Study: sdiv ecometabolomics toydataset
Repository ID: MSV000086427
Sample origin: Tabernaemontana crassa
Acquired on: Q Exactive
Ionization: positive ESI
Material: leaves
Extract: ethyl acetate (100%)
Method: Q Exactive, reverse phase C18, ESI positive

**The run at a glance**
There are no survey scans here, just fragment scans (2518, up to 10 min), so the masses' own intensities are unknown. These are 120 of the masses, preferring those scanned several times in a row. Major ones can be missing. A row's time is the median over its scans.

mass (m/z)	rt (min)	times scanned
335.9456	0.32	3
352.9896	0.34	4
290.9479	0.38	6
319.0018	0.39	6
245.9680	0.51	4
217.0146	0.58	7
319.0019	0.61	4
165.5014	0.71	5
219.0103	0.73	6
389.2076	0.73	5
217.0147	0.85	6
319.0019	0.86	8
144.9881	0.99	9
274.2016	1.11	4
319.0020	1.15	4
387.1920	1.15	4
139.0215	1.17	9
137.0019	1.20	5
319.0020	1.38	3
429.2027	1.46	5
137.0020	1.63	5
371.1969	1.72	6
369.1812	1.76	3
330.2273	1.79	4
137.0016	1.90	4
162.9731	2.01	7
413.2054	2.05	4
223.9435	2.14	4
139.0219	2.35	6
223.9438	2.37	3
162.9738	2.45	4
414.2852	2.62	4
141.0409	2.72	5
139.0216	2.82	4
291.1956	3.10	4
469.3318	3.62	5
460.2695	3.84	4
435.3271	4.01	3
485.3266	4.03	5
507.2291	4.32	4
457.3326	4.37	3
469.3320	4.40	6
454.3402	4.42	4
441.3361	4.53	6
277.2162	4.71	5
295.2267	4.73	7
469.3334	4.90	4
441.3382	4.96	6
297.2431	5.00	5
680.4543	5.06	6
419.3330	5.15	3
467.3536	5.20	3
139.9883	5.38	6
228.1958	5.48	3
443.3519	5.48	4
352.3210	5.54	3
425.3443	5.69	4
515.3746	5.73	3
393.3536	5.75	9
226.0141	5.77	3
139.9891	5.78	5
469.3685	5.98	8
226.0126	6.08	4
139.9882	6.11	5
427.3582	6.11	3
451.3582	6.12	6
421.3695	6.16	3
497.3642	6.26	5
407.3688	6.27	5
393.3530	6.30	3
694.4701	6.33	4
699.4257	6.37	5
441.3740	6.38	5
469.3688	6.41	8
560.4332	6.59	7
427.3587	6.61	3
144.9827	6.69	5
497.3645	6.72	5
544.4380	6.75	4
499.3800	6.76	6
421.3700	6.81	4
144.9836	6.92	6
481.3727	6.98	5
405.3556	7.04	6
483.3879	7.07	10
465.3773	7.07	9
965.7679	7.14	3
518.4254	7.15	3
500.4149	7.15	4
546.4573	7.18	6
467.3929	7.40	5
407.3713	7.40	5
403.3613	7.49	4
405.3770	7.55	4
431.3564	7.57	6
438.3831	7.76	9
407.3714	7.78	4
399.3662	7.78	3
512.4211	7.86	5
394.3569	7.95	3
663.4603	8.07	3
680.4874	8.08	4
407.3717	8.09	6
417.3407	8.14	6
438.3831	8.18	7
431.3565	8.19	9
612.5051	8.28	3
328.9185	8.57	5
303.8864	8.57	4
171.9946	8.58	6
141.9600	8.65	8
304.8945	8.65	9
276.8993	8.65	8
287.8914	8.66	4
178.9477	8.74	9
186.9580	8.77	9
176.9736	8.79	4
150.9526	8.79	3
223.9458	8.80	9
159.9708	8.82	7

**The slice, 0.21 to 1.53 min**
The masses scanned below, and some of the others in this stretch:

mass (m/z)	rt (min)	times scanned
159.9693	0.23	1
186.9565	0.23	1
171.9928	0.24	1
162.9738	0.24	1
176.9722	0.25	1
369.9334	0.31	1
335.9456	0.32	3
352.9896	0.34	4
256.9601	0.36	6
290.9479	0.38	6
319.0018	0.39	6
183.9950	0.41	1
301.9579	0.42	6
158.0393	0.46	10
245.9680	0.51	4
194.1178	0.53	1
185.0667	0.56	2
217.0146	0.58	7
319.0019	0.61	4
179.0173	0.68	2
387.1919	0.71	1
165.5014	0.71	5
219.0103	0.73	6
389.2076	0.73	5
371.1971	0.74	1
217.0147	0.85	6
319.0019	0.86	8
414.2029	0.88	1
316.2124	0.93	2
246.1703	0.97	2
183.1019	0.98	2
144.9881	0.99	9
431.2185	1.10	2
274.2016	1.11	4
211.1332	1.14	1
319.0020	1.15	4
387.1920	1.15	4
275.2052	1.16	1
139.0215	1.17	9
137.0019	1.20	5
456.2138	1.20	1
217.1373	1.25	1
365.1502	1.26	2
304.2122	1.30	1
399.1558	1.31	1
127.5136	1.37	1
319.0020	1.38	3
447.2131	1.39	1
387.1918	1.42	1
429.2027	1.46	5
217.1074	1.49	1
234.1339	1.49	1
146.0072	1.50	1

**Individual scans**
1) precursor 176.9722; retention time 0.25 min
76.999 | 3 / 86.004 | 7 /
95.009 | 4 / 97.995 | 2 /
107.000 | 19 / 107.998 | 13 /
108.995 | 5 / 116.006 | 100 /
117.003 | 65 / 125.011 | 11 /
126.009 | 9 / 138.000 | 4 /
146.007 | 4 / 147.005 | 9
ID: Likely inorganic or metal-containing ion. This scan alone may not settle the call.

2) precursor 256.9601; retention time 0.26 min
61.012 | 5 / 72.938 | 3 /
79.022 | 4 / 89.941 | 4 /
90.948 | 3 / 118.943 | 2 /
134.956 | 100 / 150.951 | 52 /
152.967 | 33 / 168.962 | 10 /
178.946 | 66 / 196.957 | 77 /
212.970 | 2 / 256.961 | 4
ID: Likely inorganic or metal-containing ion.

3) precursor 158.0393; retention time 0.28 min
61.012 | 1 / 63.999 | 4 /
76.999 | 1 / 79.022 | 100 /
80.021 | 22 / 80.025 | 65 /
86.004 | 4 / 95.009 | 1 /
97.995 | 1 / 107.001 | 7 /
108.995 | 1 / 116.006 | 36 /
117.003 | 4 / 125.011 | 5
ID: Best ion formula, uncertain: C4H13O2S2+. The selected precursor is its M+1 isotope peak.

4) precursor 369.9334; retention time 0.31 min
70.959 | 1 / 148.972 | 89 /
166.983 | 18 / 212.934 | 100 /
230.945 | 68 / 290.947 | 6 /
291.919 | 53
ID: Likely inorganic or metal-containing ion.

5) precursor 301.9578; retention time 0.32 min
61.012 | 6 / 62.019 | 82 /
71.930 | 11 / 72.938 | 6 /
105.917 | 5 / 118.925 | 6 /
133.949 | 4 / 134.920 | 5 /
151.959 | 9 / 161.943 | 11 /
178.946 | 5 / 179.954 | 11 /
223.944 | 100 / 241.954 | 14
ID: Likely inorganic or metal-containing ion.

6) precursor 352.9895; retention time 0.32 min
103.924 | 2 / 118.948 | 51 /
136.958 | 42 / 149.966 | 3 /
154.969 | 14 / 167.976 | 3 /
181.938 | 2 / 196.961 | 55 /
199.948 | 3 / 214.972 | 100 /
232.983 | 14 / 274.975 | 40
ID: Likely inorganic or metal-containing ion.

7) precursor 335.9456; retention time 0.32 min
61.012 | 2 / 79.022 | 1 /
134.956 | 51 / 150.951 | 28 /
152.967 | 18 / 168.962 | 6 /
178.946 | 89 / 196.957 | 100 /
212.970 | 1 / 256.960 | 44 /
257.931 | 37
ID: Likely inorganic or metal-containing ion.

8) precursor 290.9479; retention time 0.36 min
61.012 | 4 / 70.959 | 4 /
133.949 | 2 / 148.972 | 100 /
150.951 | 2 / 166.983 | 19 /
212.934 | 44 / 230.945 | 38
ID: Likely inorganic or metal-containing ion.

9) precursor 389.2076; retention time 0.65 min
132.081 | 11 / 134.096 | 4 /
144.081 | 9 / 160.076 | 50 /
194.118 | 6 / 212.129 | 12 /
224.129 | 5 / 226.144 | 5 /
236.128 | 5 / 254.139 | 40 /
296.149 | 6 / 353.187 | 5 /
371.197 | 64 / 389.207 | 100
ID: C21H29N2O5+; most likely C21H28N2O5 as [M+H]+. No structure assigned. Likely class: Yohimbine alkaloids.
Chance of each structure for C21H28N2O5 [M+H]+: COC(=O)C1C(O)CCC2CN3CC(O)C4(Nc5ccccc5C4O)C3CC21 (in silico), p=0.13; CCC1CN(CCC(=O)c2ccccc2N)C(=O)CC1C(=COC)C(=O)OC, p=0.05; something else, p=0.82
Assigned peaks: m/z 389.207 precursor; m/z 371.197 C21H27N2O4+ (loss of H2O); m/z 353.187 C21H25N2O3+ (loss of 2 H2O); m/z 296.149 C15H22NO5+ (loss of C6H7N); m/z 254.139 C13H20NO4+; m/z 236.128 C13H18NO3+; m/z 226.144 C12H20NO3+; m/z 224.129 C12H18NO3+; m/z 212.129 C11H18NO3+; m/z 194.118 C11H16NO2+; m/z 160.076 C10H10NO+; m/z 144.081 C10H10N+; m/z 134.096 C9H12N+; m/z 132.081 C9H10N+

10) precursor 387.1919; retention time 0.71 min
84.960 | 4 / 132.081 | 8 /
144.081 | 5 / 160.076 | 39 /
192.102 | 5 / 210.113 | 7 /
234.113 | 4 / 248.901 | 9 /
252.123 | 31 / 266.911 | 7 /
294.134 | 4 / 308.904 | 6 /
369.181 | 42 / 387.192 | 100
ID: C21H27N2O5+; most likely C21H26N2O5 as [M+H]+. No structure assigned.
Chance of each structure for C21H26N2O5 [M+H]+: COC(=O)C1C(O)OC(C)C2CN3CCC4(C(=O)Nc5ccccc54)C3CC21, p=0.14; something else, p=0.86
Assigned peaks: m/z 387.192 precursor; m/z 369.181 C21H25N2O4+ (loss of H2O); m/z 294.134 C15H20NO5+ (loss of C6H7N); m/z 252.123 C13H18NO4+; m/z 234.113 C13H16NO3+; m/z 210.113 C11H16NO3+; m/z 192.102 C11H14NO2+; m/z 160.076 C10H10NO+; m/z 144.081 C10H10N+; m/z 132.081 C9H10N+

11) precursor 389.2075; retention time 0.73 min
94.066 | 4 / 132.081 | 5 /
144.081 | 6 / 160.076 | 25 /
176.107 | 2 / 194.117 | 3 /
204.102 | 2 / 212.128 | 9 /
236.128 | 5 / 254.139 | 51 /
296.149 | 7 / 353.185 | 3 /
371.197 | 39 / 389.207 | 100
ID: C21H29N2O5+; most likely C21H28N2O5 as [M+H]+. No structure assigned.
Chance of each structure for C21H28N2O5 [M+H]+: COC(=O)C1C(O)CCC2CN3CC(O)C4(Nc5ccccc5C4O)C3CC21 (in silico), p=0.13; CCC1CN(CCC(=O)c2ccccc2N)C(=O)CC1C(=COC)C(=O)OC, p=0.05; something else, p=0.82
Assigned peaks: m/z 389.207 precursor; m/z 371.197 C21H27N2O4+ (loss of H2O); m/z 353.185 C21H25N2O3+ (loss of 2 H2O); m/z 296.149 C15H22NO5+ (loss of C6H7N); m/z 254.139 C13H20NO4+; m/z 236.128 C13H18NO3+; m/z 212.128 C11H18NO3+; m/z 204.102 C12H14NO2+; m/z 194.117 C11H16NO2+; m/z 176.107 C11H14NO+; m/z 160.076 C10H10NO+; m/z 144.081 C10H10N+; m/z 132.081 C9H10N+; m/z 94.066 C6H8N+

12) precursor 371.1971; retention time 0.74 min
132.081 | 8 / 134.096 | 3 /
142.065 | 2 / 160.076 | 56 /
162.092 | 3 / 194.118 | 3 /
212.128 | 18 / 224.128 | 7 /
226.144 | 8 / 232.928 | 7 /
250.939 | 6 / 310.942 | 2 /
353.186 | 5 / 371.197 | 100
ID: Elutes with scan 9, and the two masses fit one molecule, C21H28N2O5, as [M+H]+ there and [M+H-H2O]+ here. The ion is then C21H27N2O4+.
Chance of each structure for C21H26N2O4 [M+H]+: COC(=O)C1C(O)CCC2CN3CCc4c([nH]c5ccc(O)cc45)C3CC21, p=0.06; COC(=O)C1C(O)CCC2CN3CCc4c(n(O)c5ccccc45)C3CC21, p=0.04; something else, p=0.90
Assigned peaks: m/z 371.197 precursor; m/z 353.186 C21H25N2O3+ (loss of H2O); m/z 226.144 C12H20NO3+; m/z 224.128 C12H18NO3+; m/z 212.128 C11H18NO3+; m/z 194.118 C11H16NO2+; m/z 162.092 C10H12NO+; m/z 160.076 C10H10NO+; m/z 134.096 C9H12N+; m/z 132.081 C9H10N+

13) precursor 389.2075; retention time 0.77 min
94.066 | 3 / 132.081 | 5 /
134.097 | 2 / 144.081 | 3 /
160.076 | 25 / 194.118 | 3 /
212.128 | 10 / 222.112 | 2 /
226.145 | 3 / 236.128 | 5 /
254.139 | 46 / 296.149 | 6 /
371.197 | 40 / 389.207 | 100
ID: C21H29N2O5+; most likely C21H28N2O5 as [M+H]+. No structure assigned. Likely class: Yohimbine alkaloids.
Chance of each structure for C21H28N2O5 [M+H]+: COC(=O)C1C(O)CCC2CN3CC(O)C4(Nc5ccccc5C4O)C3CC21 (in silico), p=0.13; CCC1CN(CCC(=O)c2ccccc2N)C(=O)CC1C(=COC)C(=O)OC, p=0.05; something else, p=0.82
Assigned peaks: m/z 389.207 precursor; m/z 371.197 C21H27N2O4+ (loss of H2O); m/z 296.149 C15H22NO5+ (loss of C6H7N); m/z 254.139 C13H20NO4+; m/z 236.128 C13H18NO3+; m/z 226.145 C12H20NO3+; m/z 212.128 C11H18NO3+; m/z 194.118 C11H16NO2+; m/z 160.076 C10H10NO+; m/z 144.081 C10H10N+; m/z 132.081 C9H10N+; m/z 94.066 C6H8N+

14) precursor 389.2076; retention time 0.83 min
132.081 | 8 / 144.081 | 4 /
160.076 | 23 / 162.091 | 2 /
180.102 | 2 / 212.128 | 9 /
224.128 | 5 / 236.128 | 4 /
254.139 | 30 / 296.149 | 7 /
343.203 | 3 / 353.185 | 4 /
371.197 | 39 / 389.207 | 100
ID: C21H29N2O5+; most likely C21H28N2O5 as [M+H]+. No structure assigned. Likely class: Yohimbine alkaloids.
Chance of each structure for C21H28N2O5 [M+H]+: COC(=O)C1C(O)CCC2CN3CC(O)C4(Nc5ccccc5C4O)C3CC21 (in silico), p=0.13; CCC1CN(CCC(=O)c2ccccc2N)C(=O)CC1C(=COC)C(=O)OC, p=0.05; something else, p=0.82
Assigned peaks: m/z 389.207 precursor; m/z 371.197 C21H27N2O4+ (loss of H2O); m/z 353.185 C21H25N2O3+ (loss of 2 H2O); m/z 343.203 C20H27N2O3+ (loss of CH2O2); m/z 296.149 C15H22NO5+ (loss of C6H7N); m/z 254.139 C13H20NO4+; m/z 236.128 C13H18NO3+; m/z 224.128 C12H18NO3+; m/z 212.128 C11H18NO3+; m/z 180.102 C10H14NO2+; m/z 162.091 C10H12NO+; m/z 160.076 C10H10NO+; m/z 144.081 C10H10N+; m/z 132.081 C9H10N+

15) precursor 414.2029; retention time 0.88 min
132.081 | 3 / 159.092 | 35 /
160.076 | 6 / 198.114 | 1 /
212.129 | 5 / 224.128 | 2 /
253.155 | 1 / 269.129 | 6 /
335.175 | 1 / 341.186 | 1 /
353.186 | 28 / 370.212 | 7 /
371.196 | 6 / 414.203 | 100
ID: Best ion formula, uncertain: C22H28N3O5+.
Assigned peaks: m/z 414.203 precursor; m/z 371.196 C21H27N2O4+ (loss of HNCO); m/z 370.212 C21H28N3O3+ (loss of CO2); m/z 353.186 C21H25N2O3+ (loss of CH3NO2); m/z 269.129 C16H17N2O2+; m/z 224.128 C12H18NO3+; m/z 212.129 C11H18NO3+; m/z 160.076 C10H10NO+; m/z 159.092 C10H11N2+; m/z 132.081 C9H10N+

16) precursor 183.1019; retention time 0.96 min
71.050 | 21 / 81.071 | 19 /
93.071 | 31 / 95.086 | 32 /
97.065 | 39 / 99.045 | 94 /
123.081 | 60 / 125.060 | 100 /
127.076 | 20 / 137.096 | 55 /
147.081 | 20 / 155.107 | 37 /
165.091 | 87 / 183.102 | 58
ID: Ion formula C10H15O3+; adduct and structure open.
Assigned peaks: m/z 183.102 precursor; m/z 165.091 C10H13O2+ (loss of H2O); m/z 155.107 C9H15O2+ (loss of CO); m/z 147.081 C10H11O+ (loss of 2 H2O); m/z 137.096 C9H13O+ (loss of CH2O2); m/z 127.076 C7H11O2+ (loss of C3H4O); m/z 125.060 C7H9O2+ (loss of C3H6O); m/z 123.081 C8H11O+ (loss of C2H4O2); m/z 99.045 C5H7O2+ (loss of C5H8O); m/z 97.065 C6H9O+ (loss of C4H6O2); m/z 95.086 C7H11+ (loss of C3H4O3); m/z 93.071 C7H9+ (loss of C3H6O3); m/z 81.071 C6H9+; m/z 71.050 C4H7O+

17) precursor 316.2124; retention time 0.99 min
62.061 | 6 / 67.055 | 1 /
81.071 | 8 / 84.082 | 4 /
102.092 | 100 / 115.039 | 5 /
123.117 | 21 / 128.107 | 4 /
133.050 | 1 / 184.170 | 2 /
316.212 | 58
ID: C16H30NO5+; most likely C16H29NO5 as [M+H]+. No structure assigned. Likely class: Fatty Acyls.
Chance of each structure for C16H29NO5 [M+H]+: COC(=O)CCC(=O)OCCN1C(C)(C)CC(O)CC1(C)C, p=0.11; CC1(C)CC(OC(=O)CCCC(=O)O)CC(C)(C)N1CCO (in silico), p=0.03; COC(=O)CCC(=O)OC1CC(C)(C)N(CCO)C(C)(C)C1 (in silico), p=0.03; something else, p=0.83
Assigned peaks: m/z 316.212 precursor; m/z 128.107 C7H14NO+; m/z 123.117 C9H15+; m/z 115.039 C5H7O3+; m/z 102.092 C5H12NO+; m/z 81.071 C6H9+; m/z 62.061 C2H8NO+

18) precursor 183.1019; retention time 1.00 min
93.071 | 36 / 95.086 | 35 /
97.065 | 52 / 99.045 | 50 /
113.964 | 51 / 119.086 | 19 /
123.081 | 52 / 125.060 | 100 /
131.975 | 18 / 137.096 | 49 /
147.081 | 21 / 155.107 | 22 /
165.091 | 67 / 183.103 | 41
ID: Ion formula C10H15O3+; adduct and structure open.
Assigned peaks: m/z 183.103 precursor; m/z 165.091 C10H13O2+ (loss of H2O); m/z 155.107 C9H15O2+ (loss of CO); m/z 147.081 C10H11O+ (loss of 2 H2O); m/z 137.096 C9H13O+ (loss of CH2O2); m/z 125.060 C7H9O2+ (loss of C3H6O); m/z 123.081 C8H11O+ (loss of C2H4O2); m/z 119.086 C9H11+ (loss of CH2O2 + H2O); m/z 99.045 C5H7O2+ (loss of C5H8O); m/z 97.065 C6H9O+ (loss of C4H6O2); m/z 95.086 C7H11+ (loss of C3H4O3); m/z 93.071 C7H9+ (loss of C3H6O3)

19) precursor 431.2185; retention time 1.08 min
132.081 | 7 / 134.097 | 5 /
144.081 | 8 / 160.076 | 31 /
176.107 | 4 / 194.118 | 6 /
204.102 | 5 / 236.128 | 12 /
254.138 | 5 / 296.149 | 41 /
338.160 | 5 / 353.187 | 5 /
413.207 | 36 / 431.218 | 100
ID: C23H31N2O6+; most likely C23H30N2O6 as [M+H]+. No structure assigned.
Assigned peaks: m/z 431.218 precursor; m/z 413.207 C23H29N2O5+ (loss of H2O); m/z 353.187 C21H25N2O3+ (loss of C2H6O3); m/z 338.160 C17H24NO6+ (loss of C6H7N); m/z 296.149 C15H22NO5+; m/z 254.138 C13H20NO4+; m/z 236.128 C13H18NO3+; m/z 204.102 C12H14NO2+; m/z 194.118 C11H16NO2+; m/z 176.107 C11H14NO+; m/z 160.076 C10H10NO+; m/z 144.081 C10H10N+; m/z 134.097 C9H12N+; m/z 132.081 C9H10N+

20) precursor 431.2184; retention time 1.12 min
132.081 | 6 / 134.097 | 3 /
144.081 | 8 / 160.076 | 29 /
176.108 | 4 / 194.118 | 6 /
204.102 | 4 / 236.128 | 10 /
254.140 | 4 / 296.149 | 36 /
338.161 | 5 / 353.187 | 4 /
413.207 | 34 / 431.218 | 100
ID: C23H31N2O6+; most likely C23H30N2O6 as [M+H]+. No structure assigned.
Assigned peaks: m/z 431.218 precursor; m/z 413.207 C23H29N2O5+ (loss of H2O); m/z 353.187 C21H25N2O3+ (loss of C2H6O3); m/z 338.161 C17H24NO6+ (loss of C6H7N); m/z 296.149 C15H22NO5+; m/z 254.140 C13H20NO4+; m/z 236.128 C13H18NO3+; m/z 204.102 C12H14NO2+; m/z 194.118 C11H16NO2+; m/z 176.108 C11H14NO+; m/z 160.076 C10H10NO+; m/z 144.081 C10H10N+; m/z 134.097 C9H12N+; m/z 132.081 C9H10N+

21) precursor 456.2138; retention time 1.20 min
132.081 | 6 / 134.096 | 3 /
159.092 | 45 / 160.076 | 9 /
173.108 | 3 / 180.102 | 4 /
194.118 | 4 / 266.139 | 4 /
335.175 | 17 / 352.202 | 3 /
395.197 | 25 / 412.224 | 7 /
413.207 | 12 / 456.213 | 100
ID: Mass differences fit HNCO to 413.207, CO2 to 412.224. Formula candidates: C24H30N3O6+, score 0.14. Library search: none.

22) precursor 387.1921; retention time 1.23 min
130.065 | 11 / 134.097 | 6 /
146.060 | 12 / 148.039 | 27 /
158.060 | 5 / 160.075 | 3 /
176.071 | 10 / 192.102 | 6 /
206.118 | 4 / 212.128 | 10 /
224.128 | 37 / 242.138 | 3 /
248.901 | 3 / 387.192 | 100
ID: Tentatively COC(=O)C1C(O)CCC2CN3CCC4(O)C(=O)c5ccccc5N4C3CC21 (C21H26N2O5, [M+H]+).
Chance of each structure for C21H26N2O5 [M+H]+: COC(=O)C1C(O)CCC2CN3CCC4(O)C(=O)c5ccccc5N4C3CC21, p=0.51; something else, p=0.49
Assigned peaks: m/z 387.192 precursor; m/z 242.138 C12H20NO4+; m/z 224.128 C12H18NO3+; m/z 212.128 C11H18NO3+; m/z 206.118 C12H16NO2+; m/z 192.102 C11H14NO2+; m/z 176.071 C10H10NO2+; m/z 160.075 C10H10NO+; m/z 158.060 C10H8NO+; m/z 148.039 C8H6NO2+; m/z 146.060 C9H8NO+; m/z 134.097 C9H12N+; m/z 130.065 C9H8N+

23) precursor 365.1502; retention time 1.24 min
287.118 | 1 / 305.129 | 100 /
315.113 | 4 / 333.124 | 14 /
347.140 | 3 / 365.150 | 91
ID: C21H21N2O4+; most likely C21H20N2O4 as [M+H]+. No structure assigned.
Chance of each structure for C21H20N2O4 [M+H]+: CCC(O)(C(=O)OC)c1cc2n(c(=O)c1C)Cc1cc3ccccc3nc1-2, p=0.10; CCC1(O)c2cc3n(c(=O)c2COC1OC)Cc1cc2ccccc2nc1-3, p=0.05; something else, p=0.85
Assigned peaks: m/z 365.150 precursor; m/z 333.124 C20H17N2O3+ (loss of CH4O); m/z 305.129 C19H17N2O2+ (loss of C2H4O2)

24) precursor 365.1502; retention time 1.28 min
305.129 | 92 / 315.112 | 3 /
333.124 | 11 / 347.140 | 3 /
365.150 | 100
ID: C21H21N2O4+; most likely C21H20N2O4 as [M+H]+. No structure assigned.
Chance of each structure for C21H20N2O4 [M+H]+: CCC(O)(C(=O)OC)c1cc2n(c(=O)c1C)Cc1cc3ccccc3nc1-2, p=0.10; CCC1(O)c2cc3n(c(=O)c2COC1OC)Cc1cc2ccccc2nc1-3, p=0.05; something else, p=0.85
Assigned peaks: m/z 365.150 precursor; m/z 333.124 C20H17N2O3+ (loss of CH4O); m/z 305.129 C19H17N2O2+ (loss of C2H4O2)

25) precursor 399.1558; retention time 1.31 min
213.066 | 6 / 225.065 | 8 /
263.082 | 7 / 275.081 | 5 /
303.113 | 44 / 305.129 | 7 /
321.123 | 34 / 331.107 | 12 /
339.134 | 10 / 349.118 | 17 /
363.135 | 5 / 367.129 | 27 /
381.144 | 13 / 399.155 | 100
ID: C21H23N2O6+; most likely C21H22N2O6 as [M+H]+. No structure assigned.
Assigned peaks: m/z 399.155 precursor; m/z 381.144 C21H21N2O5+ (loss of H2O); m/z 367.129 C20H19N2O5+ (loss of CH4O); m/z 363.135 C21H19N2O4+ (loss of 2 H2O); m/z 349.118 C20H17N2O4+; m/z 339.134 C19H19N2O4+ (loss of C2H4O2); m/z 331.107 C20H15N2O3+; m/z 321.123 C19H17N2O3+ (loss of C2H6O3); m/z 305.129 C19H17N2O2+ (loss of C2H6O4); m/z 303.113 C19H15N2O2+; m/z 263.082 C16H11N2O2+; m/z 225.065 C13H9N2O2+; m/z 213.066 C12H9N2O2+

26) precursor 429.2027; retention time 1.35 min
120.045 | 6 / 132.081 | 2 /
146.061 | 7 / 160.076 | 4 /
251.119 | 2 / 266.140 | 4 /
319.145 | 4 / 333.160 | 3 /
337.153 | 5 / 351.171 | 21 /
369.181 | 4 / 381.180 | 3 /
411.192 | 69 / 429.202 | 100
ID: C23H29N2O6+; most likely C23H28N2O6 as [M+H]+. No structure assigned.
Chance of each structure for C23H28N2O6 [M+H]+: CC=C1C[N+]2([O-])CCC3(Nc4ccccc4C3=O)C2CC1C(COC(C)=O)C(=O)OC (in silico), p=0.07; COC(=O)C1C(OC(C)=O)CCC2C[N+]3([O-])CCC4(Nc5ccccc5C4=O)C3CC21 (in silico), p=0.07; something else, p=0.86
Assigned peaks: m/z 429.202 precursor; m/z 411.192 C23H27N2O5+ (loss of H2O); m/z 381.180 C22H25N2O4+ (loss of CH4O2); m/z 369.181 C21H25N2O4+ (loss of C2H4O2); m/z 351.171 C21H23N2O3+ (loss of C2H6O3); m/z 319.145 C20H19N2O2+; m/z 266.140 C14H20NO4+; m/z 160.076 C10H10NO+; m/z 146.061 C9H8NO+; m/z 120.045 C7H6NO+

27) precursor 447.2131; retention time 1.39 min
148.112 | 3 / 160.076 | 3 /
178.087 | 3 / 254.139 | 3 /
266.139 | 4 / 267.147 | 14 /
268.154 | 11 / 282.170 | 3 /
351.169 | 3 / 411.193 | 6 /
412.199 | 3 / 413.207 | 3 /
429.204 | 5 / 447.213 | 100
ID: Best ion formula, uncertain: C23H31N2O7+.
Assigned peaks: m/z 447.213 precursor; m/z 429.204 C23H29N2O6+ (loss of H2O); m/z 411.193 C23H27N2O5+ (loss of 2 H2O); m/z 282.170 C15H24NO4+; m/z 268.154 C14H22NO4+; m/z 267.147 C11H23O7+; m/z 266.139 C14H20NO4+; m/z 254.139 C13H20NO4+; m/z 178.087 C10H12NO2+; m/z 160.076 C10H10NO+; m/z 148.112 C10H14N+

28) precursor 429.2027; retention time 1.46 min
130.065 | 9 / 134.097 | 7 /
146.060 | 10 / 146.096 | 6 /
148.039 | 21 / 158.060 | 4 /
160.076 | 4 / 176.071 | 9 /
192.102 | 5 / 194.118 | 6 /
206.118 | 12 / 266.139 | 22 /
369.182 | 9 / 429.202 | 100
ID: C23H29N2O6+; most likely C23H28N2O6 as [M+H]+. No structure assigned.
Assigned peaks: m/z 429.202 precursor; m/z 369.182 C21H25N2O4+ (loss of C2H4O2); m/z 266.139 C14H20NO4+; m/z 206.118 C12H16NO2+; m/z 194.118 C11H16NO2+; m/z 192.102 C11H14NO2+; m/z 176.071 C10H10NO2+; m/z 160.076 C10H10NO+; m/z 158.060 C10H8NO+; m/z 148.039 C8H6NO2+; m/z 146.096 C10H12N+; m/z 146.060 C9H8NO+; m/z 134.097 C9H12N+; m/z 130.065 C9H8N+

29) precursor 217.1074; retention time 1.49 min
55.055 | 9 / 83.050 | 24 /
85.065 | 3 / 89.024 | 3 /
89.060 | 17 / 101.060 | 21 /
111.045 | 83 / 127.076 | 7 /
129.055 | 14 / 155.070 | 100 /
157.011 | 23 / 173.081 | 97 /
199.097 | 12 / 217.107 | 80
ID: Ion formula C10H17O5+; adduct and structure open.
Assigned peaks: m/z 217.107 precursor; m/z 199.097 C10H15O4+ (loss of H2O); m/z 173.081 C8H13O4+ (loss of C2H4O); m/z 155.070 C8H11O3+ (loss of C2H6O2); m/z 129.055 C6H9O3+ (loss of C4H8O2); m/z 127.076 C7H11O2+ (loss of C3H6O3); m/z 111.045 C6H7O2+; m/z 101.060 C5H9O2+; m/z 89.060 C4H9O2+; m/z 83.050 C5H7O+; m/z 55.055 C4H7+

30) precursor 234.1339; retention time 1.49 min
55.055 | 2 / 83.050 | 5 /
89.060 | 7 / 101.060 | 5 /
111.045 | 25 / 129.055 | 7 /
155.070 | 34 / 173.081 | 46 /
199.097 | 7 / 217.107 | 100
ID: Ion formula C10H20NO5+; adduct and structure open.
Assigned peaks: m/z 217.107 C10H17O5+ (loss of NH3); m/z 199.097 C10H15O4+ (loss of H2O + NH3); m/z 173.081 C8H13O4+ (loss of C2H7NO); m/z 155.070 C8H11O3+; m/z 129.055 C6H9O3+; m/z 111.045 C6H7O2+; m/z 101.060 C5H9O2+; m/z 89.060 C4H9O2+; m/z 83.050 C5H7O+

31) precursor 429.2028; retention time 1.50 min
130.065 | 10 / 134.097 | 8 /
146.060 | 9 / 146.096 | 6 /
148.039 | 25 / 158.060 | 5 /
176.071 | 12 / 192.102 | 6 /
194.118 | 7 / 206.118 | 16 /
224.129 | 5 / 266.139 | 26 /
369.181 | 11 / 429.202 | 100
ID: C23H29N2O6+; most likely C23H28N2O6 as [M+H]+. No structure assigned.
Assigned peaks: m/z 429.202 precursor; m/z 369.181 C21H25N2O4+ (loss of C2H4O2); m/z 266.139 C14H20NO4+; m/z 224.129 C12H18NO3+; m/z 206.118 C12H16NO2+; m/z 194.118 C11H16NO2+; m/z 192.102 C11H14NO2+; m/z 176.071 C10H10NO2+; m/z 158.060 C10H8NO+; m/z 148.039 C8H6NO2+; m/z 146.096 C10H12N+; m/z 146.060 C9H8NO+; m/z 134.097 C9H12N+; m/z 130.065 C9H8N+

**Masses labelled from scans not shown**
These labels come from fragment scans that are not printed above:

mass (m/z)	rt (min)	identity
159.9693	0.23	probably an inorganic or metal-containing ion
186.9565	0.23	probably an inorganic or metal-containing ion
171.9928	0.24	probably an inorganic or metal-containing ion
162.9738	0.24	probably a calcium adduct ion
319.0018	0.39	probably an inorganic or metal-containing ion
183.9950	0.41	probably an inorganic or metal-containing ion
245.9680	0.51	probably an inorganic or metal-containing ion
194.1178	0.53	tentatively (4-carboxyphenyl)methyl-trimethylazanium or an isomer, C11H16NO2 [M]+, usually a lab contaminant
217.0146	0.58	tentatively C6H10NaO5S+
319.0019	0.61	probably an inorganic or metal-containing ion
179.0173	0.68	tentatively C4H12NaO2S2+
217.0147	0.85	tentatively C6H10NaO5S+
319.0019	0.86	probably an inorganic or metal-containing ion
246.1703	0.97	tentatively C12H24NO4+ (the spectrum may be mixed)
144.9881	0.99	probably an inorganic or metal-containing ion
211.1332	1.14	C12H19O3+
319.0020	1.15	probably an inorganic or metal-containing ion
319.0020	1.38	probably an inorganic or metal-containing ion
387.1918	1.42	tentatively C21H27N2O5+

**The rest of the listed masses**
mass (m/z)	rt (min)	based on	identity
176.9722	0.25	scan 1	probably an inorganic or metal-containing ion
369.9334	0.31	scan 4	probably an inorganic or metal-containing ion
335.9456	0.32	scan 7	probably an inorganic or metal-containing ion
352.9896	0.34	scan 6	probably an inorganic or metal-containing ion
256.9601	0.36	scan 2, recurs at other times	probably an inorganic or metal-containing ion (perhaps background, or a peak's tail)
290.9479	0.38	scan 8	probably an inorganic or metal-containing ion
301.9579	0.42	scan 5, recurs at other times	probably an inorganic or metal-containing ion (perhaps background, or a peak's tail)
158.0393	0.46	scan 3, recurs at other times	perhaps an isotope peak of C4H13O2S2+ (perhaps background, or a peak's tail)
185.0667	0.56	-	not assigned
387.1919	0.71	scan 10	probably C21H26N2O5 [M+H]+
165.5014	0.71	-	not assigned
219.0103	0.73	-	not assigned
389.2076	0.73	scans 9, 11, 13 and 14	probably C21H28N2O5 [M+H]+
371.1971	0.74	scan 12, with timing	probably [M+H-H2O]+ of the molecule that gives 389.2076 (C21H28N2O5)
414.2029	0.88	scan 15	tentatively C22H28N3O5+
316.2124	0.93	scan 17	probably C16H29NO5 [M+H]+
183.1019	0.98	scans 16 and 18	C10H15O3+
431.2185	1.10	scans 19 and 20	probably C23H30N2O6 [M+H]+
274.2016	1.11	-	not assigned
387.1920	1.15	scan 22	tentatively COC(=O)C1C(O)CCC2CN3CCC4(O)C(=O)c5ccccc5N4C3CC21, C21H26N2O5 [M+H]+
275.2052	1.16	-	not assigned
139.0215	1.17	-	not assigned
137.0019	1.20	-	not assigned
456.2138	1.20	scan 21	not assigned
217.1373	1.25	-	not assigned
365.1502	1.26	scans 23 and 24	probably C21H20N2O4 [M+H]+
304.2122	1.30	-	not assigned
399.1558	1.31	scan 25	probably C21H22N2O6 [M+H]+
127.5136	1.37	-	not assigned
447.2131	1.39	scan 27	tentatively C23H31N2O7+
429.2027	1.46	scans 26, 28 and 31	probably C23H28N2O6 [M+H]+
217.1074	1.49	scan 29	C10H17O5+
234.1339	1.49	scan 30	C10H20NO5+
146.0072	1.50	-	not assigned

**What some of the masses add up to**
- At 0.73 min, 2 masses probably come from one molecule, C21H28N2O5: 389.2076 [M+H]+ and 371.1971 [M+H-H2O]+.